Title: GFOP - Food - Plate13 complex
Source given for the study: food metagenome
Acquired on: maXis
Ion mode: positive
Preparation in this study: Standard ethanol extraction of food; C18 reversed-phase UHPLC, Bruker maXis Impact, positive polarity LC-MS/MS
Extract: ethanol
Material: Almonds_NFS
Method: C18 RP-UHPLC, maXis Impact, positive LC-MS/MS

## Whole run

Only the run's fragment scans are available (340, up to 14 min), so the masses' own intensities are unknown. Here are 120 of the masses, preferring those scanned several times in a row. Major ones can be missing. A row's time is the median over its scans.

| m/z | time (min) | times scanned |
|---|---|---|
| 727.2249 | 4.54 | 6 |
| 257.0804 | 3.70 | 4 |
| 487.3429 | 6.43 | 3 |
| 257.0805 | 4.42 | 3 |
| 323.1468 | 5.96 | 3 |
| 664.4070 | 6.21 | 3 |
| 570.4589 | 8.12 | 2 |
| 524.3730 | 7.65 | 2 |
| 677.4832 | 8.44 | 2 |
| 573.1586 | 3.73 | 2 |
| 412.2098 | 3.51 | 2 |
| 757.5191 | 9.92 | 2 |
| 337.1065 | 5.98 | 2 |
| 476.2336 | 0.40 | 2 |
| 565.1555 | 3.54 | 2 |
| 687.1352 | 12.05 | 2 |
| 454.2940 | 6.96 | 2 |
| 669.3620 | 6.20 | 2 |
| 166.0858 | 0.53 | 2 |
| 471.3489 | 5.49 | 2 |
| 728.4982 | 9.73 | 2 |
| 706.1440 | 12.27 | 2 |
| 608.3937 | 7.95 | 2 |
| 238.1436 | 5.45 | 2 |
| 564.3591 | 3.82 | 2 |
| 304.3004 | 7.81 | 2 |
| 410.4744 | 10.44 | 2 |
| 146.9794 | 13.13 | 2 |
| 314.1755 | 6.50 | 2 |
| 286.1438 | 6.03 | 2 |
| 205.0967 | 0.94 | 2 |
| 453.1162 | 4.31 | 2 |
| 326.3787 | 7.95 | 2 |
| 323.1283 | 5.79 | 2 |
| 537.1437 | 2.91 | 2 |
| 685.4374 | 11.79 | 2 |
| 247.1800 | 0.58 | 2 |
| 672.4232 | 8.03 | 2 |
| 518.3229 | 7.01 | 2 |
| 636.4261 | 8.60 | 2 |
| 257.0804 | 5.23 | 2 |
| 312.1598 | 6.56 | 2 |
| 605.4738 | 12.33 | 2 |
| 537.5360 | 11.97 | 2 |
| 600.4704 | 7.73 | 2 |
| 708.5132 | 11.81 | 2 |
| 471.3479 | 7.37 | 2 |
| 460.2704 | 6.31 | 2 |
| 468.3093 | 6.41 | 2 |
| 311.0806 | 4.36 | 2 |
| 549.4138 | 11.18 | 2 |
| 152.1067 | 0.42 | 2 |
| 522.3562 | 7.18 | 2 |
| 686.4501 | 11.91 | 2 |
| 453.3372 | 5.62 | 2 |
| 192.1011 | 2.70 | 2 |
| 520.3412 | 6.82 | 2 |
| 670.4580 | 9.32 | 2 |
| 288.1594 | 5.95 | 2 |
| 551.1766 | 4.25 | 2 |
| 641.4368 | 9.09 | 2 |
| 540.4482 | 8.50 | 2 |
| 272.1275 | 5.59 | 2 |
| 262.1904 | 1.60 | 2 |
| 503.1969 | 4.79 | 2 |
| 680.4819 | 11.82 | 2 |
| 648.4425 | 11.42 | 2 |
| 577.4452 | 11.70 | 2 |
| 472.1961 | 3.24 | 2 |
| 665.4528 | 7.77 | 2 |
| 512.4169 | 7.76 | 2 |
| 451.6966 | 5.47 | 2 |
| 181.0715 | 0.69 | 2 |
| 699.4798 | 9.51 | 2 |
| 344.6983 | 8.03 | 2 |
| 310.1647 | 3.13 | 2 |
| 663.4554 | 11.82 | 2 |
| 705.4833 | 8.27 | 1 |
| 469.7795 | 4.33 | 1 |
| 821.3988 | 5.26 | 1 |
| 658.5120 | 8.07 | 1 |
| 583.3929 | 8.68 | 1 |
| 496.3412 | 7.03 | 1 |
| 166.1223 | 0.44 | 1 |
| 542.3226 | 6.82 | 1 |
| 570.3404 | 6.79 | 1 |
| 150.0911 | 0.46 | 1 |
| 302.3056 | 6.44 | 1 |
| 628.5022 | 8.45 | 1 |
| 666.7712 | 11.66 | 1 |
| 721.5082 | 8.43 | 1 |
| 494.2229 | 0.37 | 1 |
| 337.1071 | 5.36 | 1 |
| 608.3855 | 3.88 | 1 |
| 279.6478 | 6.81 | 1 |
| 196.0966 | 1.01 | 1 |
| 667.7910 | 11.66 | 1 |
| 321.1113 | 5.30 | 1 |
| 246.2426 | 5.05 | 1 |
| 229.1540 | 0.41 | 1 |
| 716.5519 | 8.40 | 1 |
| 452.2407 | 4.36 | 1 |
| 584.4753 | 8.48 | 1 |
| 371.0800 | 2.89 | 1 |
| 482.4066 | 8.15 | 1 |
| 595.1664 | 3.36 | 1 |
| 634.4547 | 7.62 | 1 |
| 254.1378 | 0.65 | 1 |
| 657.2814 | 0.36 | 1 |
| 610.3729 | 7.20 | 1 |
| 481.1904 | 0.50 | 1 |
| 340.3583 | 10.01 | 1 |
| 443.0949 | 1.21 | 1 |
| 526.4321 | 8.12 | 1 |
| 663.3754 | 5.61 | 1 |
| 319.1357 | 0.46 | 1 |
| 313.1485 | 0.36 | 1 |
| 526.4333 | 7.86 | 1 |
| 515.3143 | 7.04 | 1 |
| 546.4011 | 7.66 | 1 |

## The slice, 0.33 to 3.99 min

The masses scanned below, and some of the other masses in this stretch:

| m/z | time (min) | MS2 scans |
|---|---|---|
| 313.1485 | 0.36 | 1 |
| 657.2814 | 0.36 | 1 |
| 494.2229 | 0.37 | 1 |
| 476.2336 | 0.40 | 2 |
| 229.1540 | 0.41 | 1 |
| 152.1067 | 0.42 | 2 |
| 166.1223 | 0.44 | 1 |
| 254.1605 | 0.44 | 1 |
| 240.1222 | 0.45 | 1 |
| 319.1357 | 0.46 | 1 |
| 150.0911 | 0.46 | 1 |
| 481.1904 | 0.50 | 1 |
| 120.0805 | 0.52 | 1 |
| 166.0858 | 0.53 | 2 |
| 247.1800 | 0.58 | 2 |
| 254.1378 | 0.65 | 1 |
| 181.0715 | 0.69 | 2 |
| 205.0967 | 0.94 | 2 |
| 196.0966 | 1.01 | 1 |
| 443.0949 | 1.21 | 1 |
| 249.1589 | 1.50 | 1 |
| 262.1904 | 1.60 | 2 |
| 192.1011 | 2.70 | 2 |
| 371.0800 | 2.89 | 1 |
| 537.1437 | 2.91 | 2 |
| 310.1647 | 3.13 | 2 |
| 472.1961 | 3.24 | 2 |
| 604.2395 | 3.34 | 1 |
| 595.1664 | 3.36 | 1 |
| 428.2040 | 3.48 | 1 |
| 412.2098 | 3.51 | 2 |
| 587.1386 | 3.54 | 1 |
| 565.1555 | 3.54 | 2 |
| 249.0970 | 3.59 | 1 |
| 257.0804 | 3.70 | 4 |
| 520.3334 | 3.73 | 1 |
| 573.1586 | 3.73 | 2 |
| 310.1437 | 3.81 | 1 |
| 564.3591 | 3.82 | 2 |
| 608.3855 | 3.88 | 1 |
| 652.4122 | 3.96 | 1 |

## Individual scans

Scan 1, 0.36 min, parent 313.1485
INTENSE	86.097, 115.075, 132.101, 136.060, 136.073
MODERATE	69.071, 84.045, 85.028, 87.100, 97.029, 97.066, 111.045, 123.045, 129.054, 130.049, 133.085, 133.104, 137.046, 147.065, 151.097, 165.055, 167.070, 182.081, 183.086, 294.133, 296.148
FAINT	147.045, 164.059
Neutral losses: C6H12O6 to 133.085. Fragments with one fitting formula: 123.045 C7H7O2+, 111.045 C6H7O2+, 97.066 C6H9O+, 86.097 C5H12N+, 85.028 C4H5O2+, 84.045 C4H6NO+, 69.071 C5H9+. Possible markers: 86.097 (leucine or isoleucine immonium).

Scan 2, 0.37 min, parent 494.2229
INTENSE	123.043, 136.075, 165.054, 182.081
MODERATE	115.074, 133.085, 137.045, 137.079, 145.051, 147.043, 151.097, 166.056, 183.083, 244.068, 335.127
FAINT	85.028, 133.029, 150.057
Ion formula probably C21H36NO12+. Estimated probability 0.52.
Annotated peaks: 182.081 C9H12NO3+ | 165.054 C9H9O3+ | 151.097 C6H15O4+ | 147.043 C9H7O2+ | 137.045 C4H9O5+ | 136.075 C8H10NO+ | 133.085 C6H13O3+ | 133.029 C8H5O2+ | 123.043 C7H7O2+ | 115.074 C6H11O2+ | 85.028 C4H5O2+

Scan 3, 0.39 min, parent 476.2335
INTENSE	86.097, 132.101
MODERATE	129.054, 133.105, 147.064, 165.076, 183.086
Formula candidates: C18H38NO13+ 0.56. If C18H38NO13+: peaks explained: 183.086 C6H15O6+, 165.076 C6H13O5+, 147.064 C6H11O4+, 129.054 C6H9O3+.

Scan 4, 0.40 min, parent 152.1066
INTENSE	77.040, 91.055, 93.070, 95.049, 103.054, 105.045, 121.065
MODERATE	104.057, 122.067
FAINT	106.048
C9H13NO, seen as [M+H]+. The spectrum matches N-Methyltyramine, CNCCc1ccc(O)cc1 (MSI level 2). No standard was run, so an isomer is possible. Belongs to Benzene and substituted derivatives.
Annotated peaks: 121.065 C8H9O+ | 103.054 C8H7+ | 95.049 C6H7O+ (piece *c1ccc(O)cc1) | 93.070 C7H9+ | 91.055 C7H7+ benzyl/tropylium | 77.040 C6H5+ phenyl

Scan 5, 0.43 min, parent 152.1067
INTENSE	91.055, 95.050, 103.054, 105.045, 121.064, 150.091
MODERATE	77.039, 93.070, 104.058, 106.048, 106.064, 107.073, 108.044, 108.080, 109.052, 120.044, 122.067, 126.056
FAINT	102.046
The ion is C9H14NO+. Estimated probability 1.00.
Annotated peaks: 121.064 C8H9O+ | 108.080 C7H10N+ | 108.044 C6H6NO+ | 106.064 C7H8N+ | 103.054 C8H7+ | 95.050 C6H7O+ | 93.070 C7H9+ | 91.055 C7H7+ | 77.039 C6H5+

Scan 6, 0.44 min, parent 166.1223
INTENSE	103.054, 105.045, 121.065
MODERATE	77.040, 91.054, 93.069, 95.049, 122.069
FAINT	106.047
The ion is C10H16NO+. Estimated probability 1.00.
Annotated peaks: 121.065 C8H9O+ | 103.054 C8H7+ | 95.049 C6H7O+ | 93.069 C7H9+ | 91.054 C7H7+ | 77.040 C6H5+

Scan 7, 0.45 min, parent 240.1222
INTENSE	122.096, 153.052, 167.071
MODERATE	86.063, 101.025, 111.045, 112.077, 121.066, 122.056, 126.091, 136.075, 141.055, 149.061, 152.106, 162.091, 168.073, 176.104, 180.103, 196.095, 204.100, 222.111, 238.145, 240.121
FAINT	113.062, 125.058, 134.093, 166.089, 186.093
C12H18NO4+; most likely C12H17NO4 as [M+H]+. No structure assigned. Estimated probability 0.89.
Annotated peaks: 240.121 C12H18NO4+ (precursor) | 222.111 C12H16NO3+ | 196.095 C10H14NO3+ | 180.103 C10H14NO2+ | 167.071 C9H11O3+ | 162.091 C10H12NO+ | 152.106 C9H14NO+ | 141.055 C7H9O3+ | 136.075 C8H10NO+ | 126.091 C7H12NO+ | 122.096 C8H12N+ | 121.066 C8H9O+ | 112.077 C6H10NO+ | 111.045 C6H7O2+

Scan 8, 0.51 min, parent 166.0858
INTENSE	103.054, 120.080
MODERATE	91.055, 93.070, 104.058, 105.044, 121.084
Putatively Phenylalanine (C9H11NO2, [M+H]+): NC(Cc1ccccc1)C(=O)O. Compound class: Organic acids and derivatives > Carboxylic acids and derivatives.
Annotated peaks: 120.080 C8H10N+ phenylalanine immonium | 103.054 C8H7+ | 93.070 C7H9+ (piece *Cc1ccccc1) | 91.055 C7H7+ benzyl/tropylium

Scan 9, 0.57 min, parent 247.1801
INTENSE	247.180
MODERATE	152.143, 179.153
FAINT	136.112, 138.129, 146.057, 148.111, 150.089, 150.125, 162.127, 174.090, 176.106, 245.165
C15H23N2O+; most likely C15H22N2O as [M+H]+. No structure assigned. Estimated probability 0.96.
Annotated peaks: 247.180 C15H23N2O+ (precursor) | 179.153 C11H19N2+ | 176.106 C11H14NO+ | 174.090 C11H12NO+ | 162.127 C11H16N+ | 152.143 C10H18N+ | 148.111 C10H14N+ | 138.129 C9H16N+ | 136.112 C9H14N+
Ranked candidates for C15H22N2O [M+H]+: Sophocarpine, O=C1C=CCC2C3CCCN4CCCC(CN12)C34: 29% | none of these: 71%

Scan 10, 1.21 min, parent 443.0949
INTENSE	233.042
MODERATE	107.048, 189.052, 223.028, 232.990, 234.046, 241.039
Ion formula probably C20H20NaO10+. Estimated probability 0.70.
Annotated peaks: 233.042 C10H10NaO5+ | 232.990 C5H6NaO9+ | 189.052 C9H10NaO3+ | 107.048 C7H7O+

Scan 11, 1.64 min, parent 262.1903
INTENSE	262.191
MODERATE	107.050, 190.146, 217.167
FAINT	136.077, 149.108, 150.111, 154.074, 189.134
Neutral losses: CH3NO to 217.167.

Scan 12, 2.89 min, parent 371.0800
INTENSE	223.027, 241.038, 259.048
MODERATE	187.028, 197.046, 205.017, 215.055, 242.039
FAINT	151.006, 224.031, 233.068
Reads as metal adduct ion. Estimated probability 0.77.

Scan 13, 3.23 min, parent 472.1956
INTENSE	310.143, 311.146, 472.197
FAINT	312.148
Ion formula probably C25H30NO8+. Estimated probability 0.59.
Annotated peaks: 472.197 C25H30NO8+ (precursor) | 310.143 C19H20NO3+

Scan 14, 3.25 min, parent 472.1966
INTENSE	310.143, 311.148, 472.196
Ion formula probably C25H30NO8+. Estimated probability 0.59.
Annotated peaks: 472.196 C25H30NO8+ (precursor) | 310.143 C19H20NO3+

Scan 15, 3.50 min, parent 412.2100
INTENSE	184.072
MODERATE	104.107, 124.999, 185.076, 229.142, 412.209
A weak lead: LPC 9:1;O, C17H34NO8P, [M+H]+. Estimated probability 0.51.
Annotated peaks: 412.209 C17H35NO8P+ (precursor) | 229.142 C12H21O4+ | 184.072 C5H15NO4P+ | 124.999 C2H6O4P+ | 104.107 C5H14NO+

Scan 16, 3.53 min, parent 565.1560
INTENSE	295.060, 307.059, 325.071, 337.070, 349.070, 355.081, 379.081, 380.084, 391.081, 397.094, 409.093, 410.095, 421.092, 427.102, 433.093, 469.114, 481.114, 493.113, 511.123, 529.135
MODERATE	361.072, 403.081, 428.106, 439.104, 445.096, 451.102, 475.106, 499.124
The ion is C26H29O14+. Estimated probability 1.00. Class: Flavonoids.
Annotated peaks: 529.135 C26H25O12+ | 511.123 C26H23O11+ | 499.124 C25H23O11+ | 493.113 C26H21O10+ | 481.114 C25H21O10+ | 475.106 C19H23O14+ | 469.114 C24H21O10+ | 451.102 C24H19O9+ | 445.096 C18H21O13+ | 433.093 C24H17O8+ | 427.102 C22H19O9+ | 421.092 C23H17O8+ | 403.081 C23H15O7+ | 397.094 C21H17O8+ | 355.081 C19H15O7+ | 337.070 C19H13O6+ | 325.071 C18H13O6+ | 307.059 C18H11O5+ | 295.060 C17H11O5+

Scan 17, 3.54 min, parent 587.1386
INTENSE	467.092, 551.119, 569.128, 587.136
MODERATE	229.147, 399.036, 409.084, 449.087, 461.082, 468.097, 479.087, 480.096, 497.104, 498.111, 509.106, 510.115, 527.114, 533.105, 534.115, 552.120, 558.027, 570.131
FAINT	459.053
Likely Schaftoside, O=c1cc(-c2ccc(O)cc2)oc2c(C3OCC(O)C(O)C3O)c(O)c(C3OC(CO)C(O)C(O)C3O)c(O)c12 or a close isomer (C26H28O14, [M+Na]+). Estimated probability 0.74. Class: Flavonoids.
Annotated peaks: 587.136 C26H28NaO14+ (precursor) | 569.128 C26H26NaO13+ | 527.114 C24H24NaO12+ | 467.092 C22H20NaO10+ | 399.036 C19H11O10+
Ranked candidates for C26H28O14 [M+Na]+: Schaftoside, O=c1cc(-c2ccc(O)cc2)oc2c(C3OCC(O)C(O)C3O)c(O)c(C3OC(CO)C(O)C(O)C3O)c(O)c12: 37% | Isoschaftoside, O=c1cc(-c2ccc(O)cc2)oc2c(C3OC(CO)C(O)C(O)C3O)c(O)c(C3OCC(O)C(O)C3O)c(O)c12: 15% | Apigenin 6-C-glucoside 8-C-arabinoside, O=c1cc(-c2ccc(O)cc2)oc2c(C3OC(CO)C(O)C3O)c(O)c(C3OC(CO)C(O)C(O)C3O)c(O)c12: 11% | COc1ccc(-c2cc(=O)c3c(O)c(C4OCC(O)C(O)C4O)c(O)c(C4OCC(O)C(O)C4O)c3o2)cc1O: 5% | O=c1cc(-c2ccc(O)cc2)oc2c(C3OC(CO)C(O)C(O)C3O)c(O)c(C3OC(CO)C(O)C3O)c(O)c12: 3% | none of these: 29%

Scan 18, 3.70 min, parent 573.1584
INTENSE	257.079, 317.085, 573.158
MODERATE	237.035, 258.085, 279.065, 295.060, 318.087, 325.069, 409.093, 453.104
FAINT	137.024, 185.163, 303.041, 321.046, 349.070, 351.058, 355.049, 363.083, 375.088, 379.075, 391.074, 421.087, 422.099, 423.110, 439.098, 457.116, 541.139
Ion formula probably C26H30NaO13+. Estimated probability 0.78.
Annotated peaks: 573.158 C26H30NaO13+ (precursor) | 457.116 C23H21O10+ | 439.098 C21H20NaO9+ | 421.087 C21H18NaO8+ | 409.093 C13H22NaO13+ | 375.088 C13H20NaO11+ | 363.083 C19H16NaO6+ | 351.058 C12H15O12+ | 349.070 C18H14NaO6+ | 321.046 C11H13O11+ | 279.065 C17H11O4+ | 137.024 C7H5O3+

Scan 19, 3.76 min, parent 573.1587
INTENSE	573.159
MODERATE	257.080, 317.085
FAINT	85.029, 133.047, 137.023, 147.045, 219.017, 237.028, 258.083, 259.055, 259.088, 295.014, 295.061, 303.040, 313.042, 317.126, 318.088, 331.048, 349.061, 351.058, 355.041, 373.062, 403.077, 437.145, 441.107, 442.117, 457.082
Ion formula probably C26H30NaO13+. This scan alone may not settle the call. Estimated probability 0.77.
Annotated peaks: 573.159 C26H30NaO13+ (precursor) | 355.041 C16H12NaO8+ | 351.058 C12H15O12+ | 317.126 C14H21O8+ | 313.042 C9H13O12+ | 147.045 C9H7O2+ | 137.023 C7H5O3+ | 85.029 C4H5O2+

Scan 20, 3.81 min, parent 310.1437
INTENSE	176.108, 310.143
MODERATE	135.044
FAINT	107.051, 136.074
C19H20NO3+; most likely C19H19NO3 as [M+H]+. No structure assigned. Estimated probability 0.75.
Annotated peaks: 310.143 C19H20NO3+ (precursor) | 176.108 C11H14NO+ | 135.044 C8H7O2+

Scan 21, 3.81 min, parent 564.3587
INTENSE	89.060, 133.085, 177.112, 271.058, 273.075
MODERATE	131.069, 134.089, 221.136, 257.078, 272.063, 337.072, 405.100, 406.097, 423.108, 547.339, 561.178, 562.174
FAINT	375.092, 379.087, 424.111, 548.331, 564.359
Tentatively dodecaethylene glycol, OCCOCCOCCOCCOCCOCCOCCOCCOCCOCCOCCOCCO (C24H50O13, [M+NH4]+). Estimated probability 0.70. Class: Organooxygen compounds.
Annotated peaks: 564.359 C24H54NO13+ (precursor) | 548.331 C23H50NO13+ | 177.112 C8H17O4+ | 133.085 C6H13O3+ | 131.069 C6H11O3+ | 89.060 C4H9O2+
Ranked candidates for C24H50O13 [M+NH4]+: dodecaethylene glycol, OCCOCCOCCOCCOCCOCCOCCOCCOCCOCCOCCOCCO: 70% | OCCOCCOCCOCCOCCOCCCCOCCOCCOCCOCCOCCOO: 4% | none of these: 26%

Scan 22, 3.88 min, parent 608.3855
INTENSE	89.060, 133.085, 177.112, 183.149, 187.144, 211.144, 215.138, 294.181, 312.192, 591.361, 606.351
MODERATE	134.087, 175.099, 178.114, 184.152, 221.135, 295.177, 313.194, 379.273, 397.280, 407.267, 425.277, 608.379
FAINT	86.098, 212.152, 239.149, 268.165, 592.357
HO-PEG13-OH, OCCOCCOCCOCCOCCOCCOCCOCCOCCOCCOCCOCCOCCO; C26H54O14, [M+NH4]+. No standard was run. Estimated probability 1.00. Class: Organooxygen compounds.
Annotated peaks: 608.379 C26H58NO14+ (precursor) | 592.357 C25H54NO14+ | 591.361 C26H55O14+ | 397.280 C19H41O8+ | 295.177 C13H27O7+ (piece *COCCOCCOCCOCCOCCOCCO) | 239.149 C10H23O6+ (piece *OCCOCCOCCOCCOCCO) | 177.112 C8H17O4+ (piece *CCOCCOCCOCCO) | 133.085 C6H13O3+ (piece *CCOCCOCCO) | 89.060 C4H9O2+ (piece *CCOCCO)
Ranked candidates for C26H54O14 [M+NH4]+: HO-PEG13-OH, OCCOCCOCCOCCOCCOCCOCCOCCOCCOCCOCCOCCOCCO: 100% | none of these: 0%

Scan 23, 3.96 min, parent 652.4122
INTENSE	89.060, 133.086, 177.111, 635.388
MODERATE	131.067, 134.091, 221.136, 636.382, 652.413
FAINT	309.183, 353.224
[M+NH4]+ of C28H58O15. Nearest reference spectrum HO-PEG14-OH, OCCOCCOCCOCCOCCOCCOCCOCCOCCOCCOCCOCCOCCOCCO; the fit is partial, so an isomer is as likely.
Annotated peaks: 652.413 C28H62NO15+ (precursor) | 635.388 C28H59O15+ | 309.183 C21H25O2+ | 177.111 C8H17O4+ | 133.086 C6H13O3+ | 89.060 C4H9O2+

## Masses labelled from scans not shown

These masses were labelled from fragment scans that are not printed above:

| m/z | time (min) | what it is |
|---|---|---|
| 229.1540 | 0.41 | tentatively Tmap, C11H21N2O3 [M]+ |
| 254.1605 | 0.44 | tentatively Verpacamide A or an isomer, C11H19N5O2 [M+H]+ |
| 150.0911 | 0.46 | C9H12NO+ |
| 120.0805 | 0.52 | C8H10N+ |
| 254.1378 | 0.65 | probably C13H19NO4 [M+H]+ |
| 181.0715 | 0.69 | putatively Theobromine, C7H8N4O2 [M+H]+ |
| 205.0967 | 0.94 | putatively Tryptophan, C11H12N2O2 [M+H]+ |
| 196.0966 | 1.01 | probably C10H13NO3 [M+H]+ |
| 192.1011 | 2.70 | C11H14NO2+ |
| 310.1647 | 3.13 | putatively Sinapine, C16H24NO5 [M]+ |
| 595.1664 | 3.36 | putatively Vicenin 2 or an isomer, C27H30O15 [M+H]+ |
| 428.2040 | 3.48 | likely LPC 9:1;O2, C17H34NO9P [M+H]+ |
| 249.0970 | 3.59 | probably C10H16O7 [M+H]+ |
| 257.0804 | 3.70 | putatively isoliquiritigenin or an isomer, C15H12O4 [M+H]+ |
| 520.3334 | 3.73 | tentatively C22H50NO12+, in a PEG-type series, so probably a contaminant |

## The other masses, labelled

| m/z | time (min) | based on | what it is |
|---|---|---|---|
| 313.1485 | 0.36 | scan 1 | unlabelled |
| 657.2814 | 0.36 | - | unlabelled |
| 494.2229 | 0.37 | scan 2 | tentatively C21H36NO12+ |
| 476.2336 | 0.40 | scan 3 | unlabelled |
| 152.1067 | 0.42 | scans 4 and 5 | putatively N-Methyltyramine, C9H13NO [M+H]+ |
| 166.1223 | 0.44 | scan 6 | C10H16NO+ |
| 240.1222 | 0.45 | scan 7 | probably C12H17NO4 [M+H]+ |
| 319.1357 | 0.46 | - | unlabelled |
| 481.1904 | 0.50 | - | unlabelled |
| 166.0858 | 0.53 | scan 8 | putatively Phenylalanine, C9H11NO2 [M+H]+ |
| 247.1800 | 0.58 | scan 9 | probably C15H22N2O [M+H]+ |
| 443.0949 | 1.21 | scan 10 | tentatively C20H20NaO10+ |
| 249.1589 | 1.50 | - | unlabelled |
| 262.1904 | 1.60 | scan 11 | unlabelled |
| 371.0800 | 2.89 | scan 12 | probably a metal adduct ion |
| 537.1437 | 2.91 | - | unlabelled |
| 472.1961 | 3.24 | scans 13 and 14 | tentatively C25H30NO8+ |
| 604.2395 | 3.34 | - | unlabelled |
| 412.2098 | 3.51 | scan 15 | tentatively LPC 9:1;O, C17H34NO8P [M+H]+ |
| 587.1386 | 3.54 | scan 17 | likely Schaftoside or an isomer, C26H28O14 [M+Na]+ |
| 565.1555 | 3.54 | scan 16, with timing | probably [M+H]+ of the molecule that gives 587.1386 (likely Schaftoside or an isomer) |
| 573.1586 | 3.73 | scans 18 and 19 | tentatively C26H30NaO13+ |
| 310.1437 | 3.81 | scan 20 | probably C19H19NO3 [M+H]+ |
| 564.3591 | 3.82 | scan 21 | tentatively dodecaethylene glycol, C24H50O13 [M+NH4]+, usually a lab contaminant |
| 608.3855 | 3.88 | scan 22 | HO-PEG13-OH, C26H54O14 [M+NH4]+, usually a lab contaminant |
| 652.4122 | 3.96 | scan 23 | tentatively HO-PEG14-OH or an isomer, C28H58O15 [M+NH4]+, usually a lab contaminant |

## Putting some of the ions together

- At 3.54 min, 2 masses probably come from one molecule, likely Schaftoside or an isomer (C26H28O14): 587.1386 [M+Na]+ and 565.1555 [M+H]+.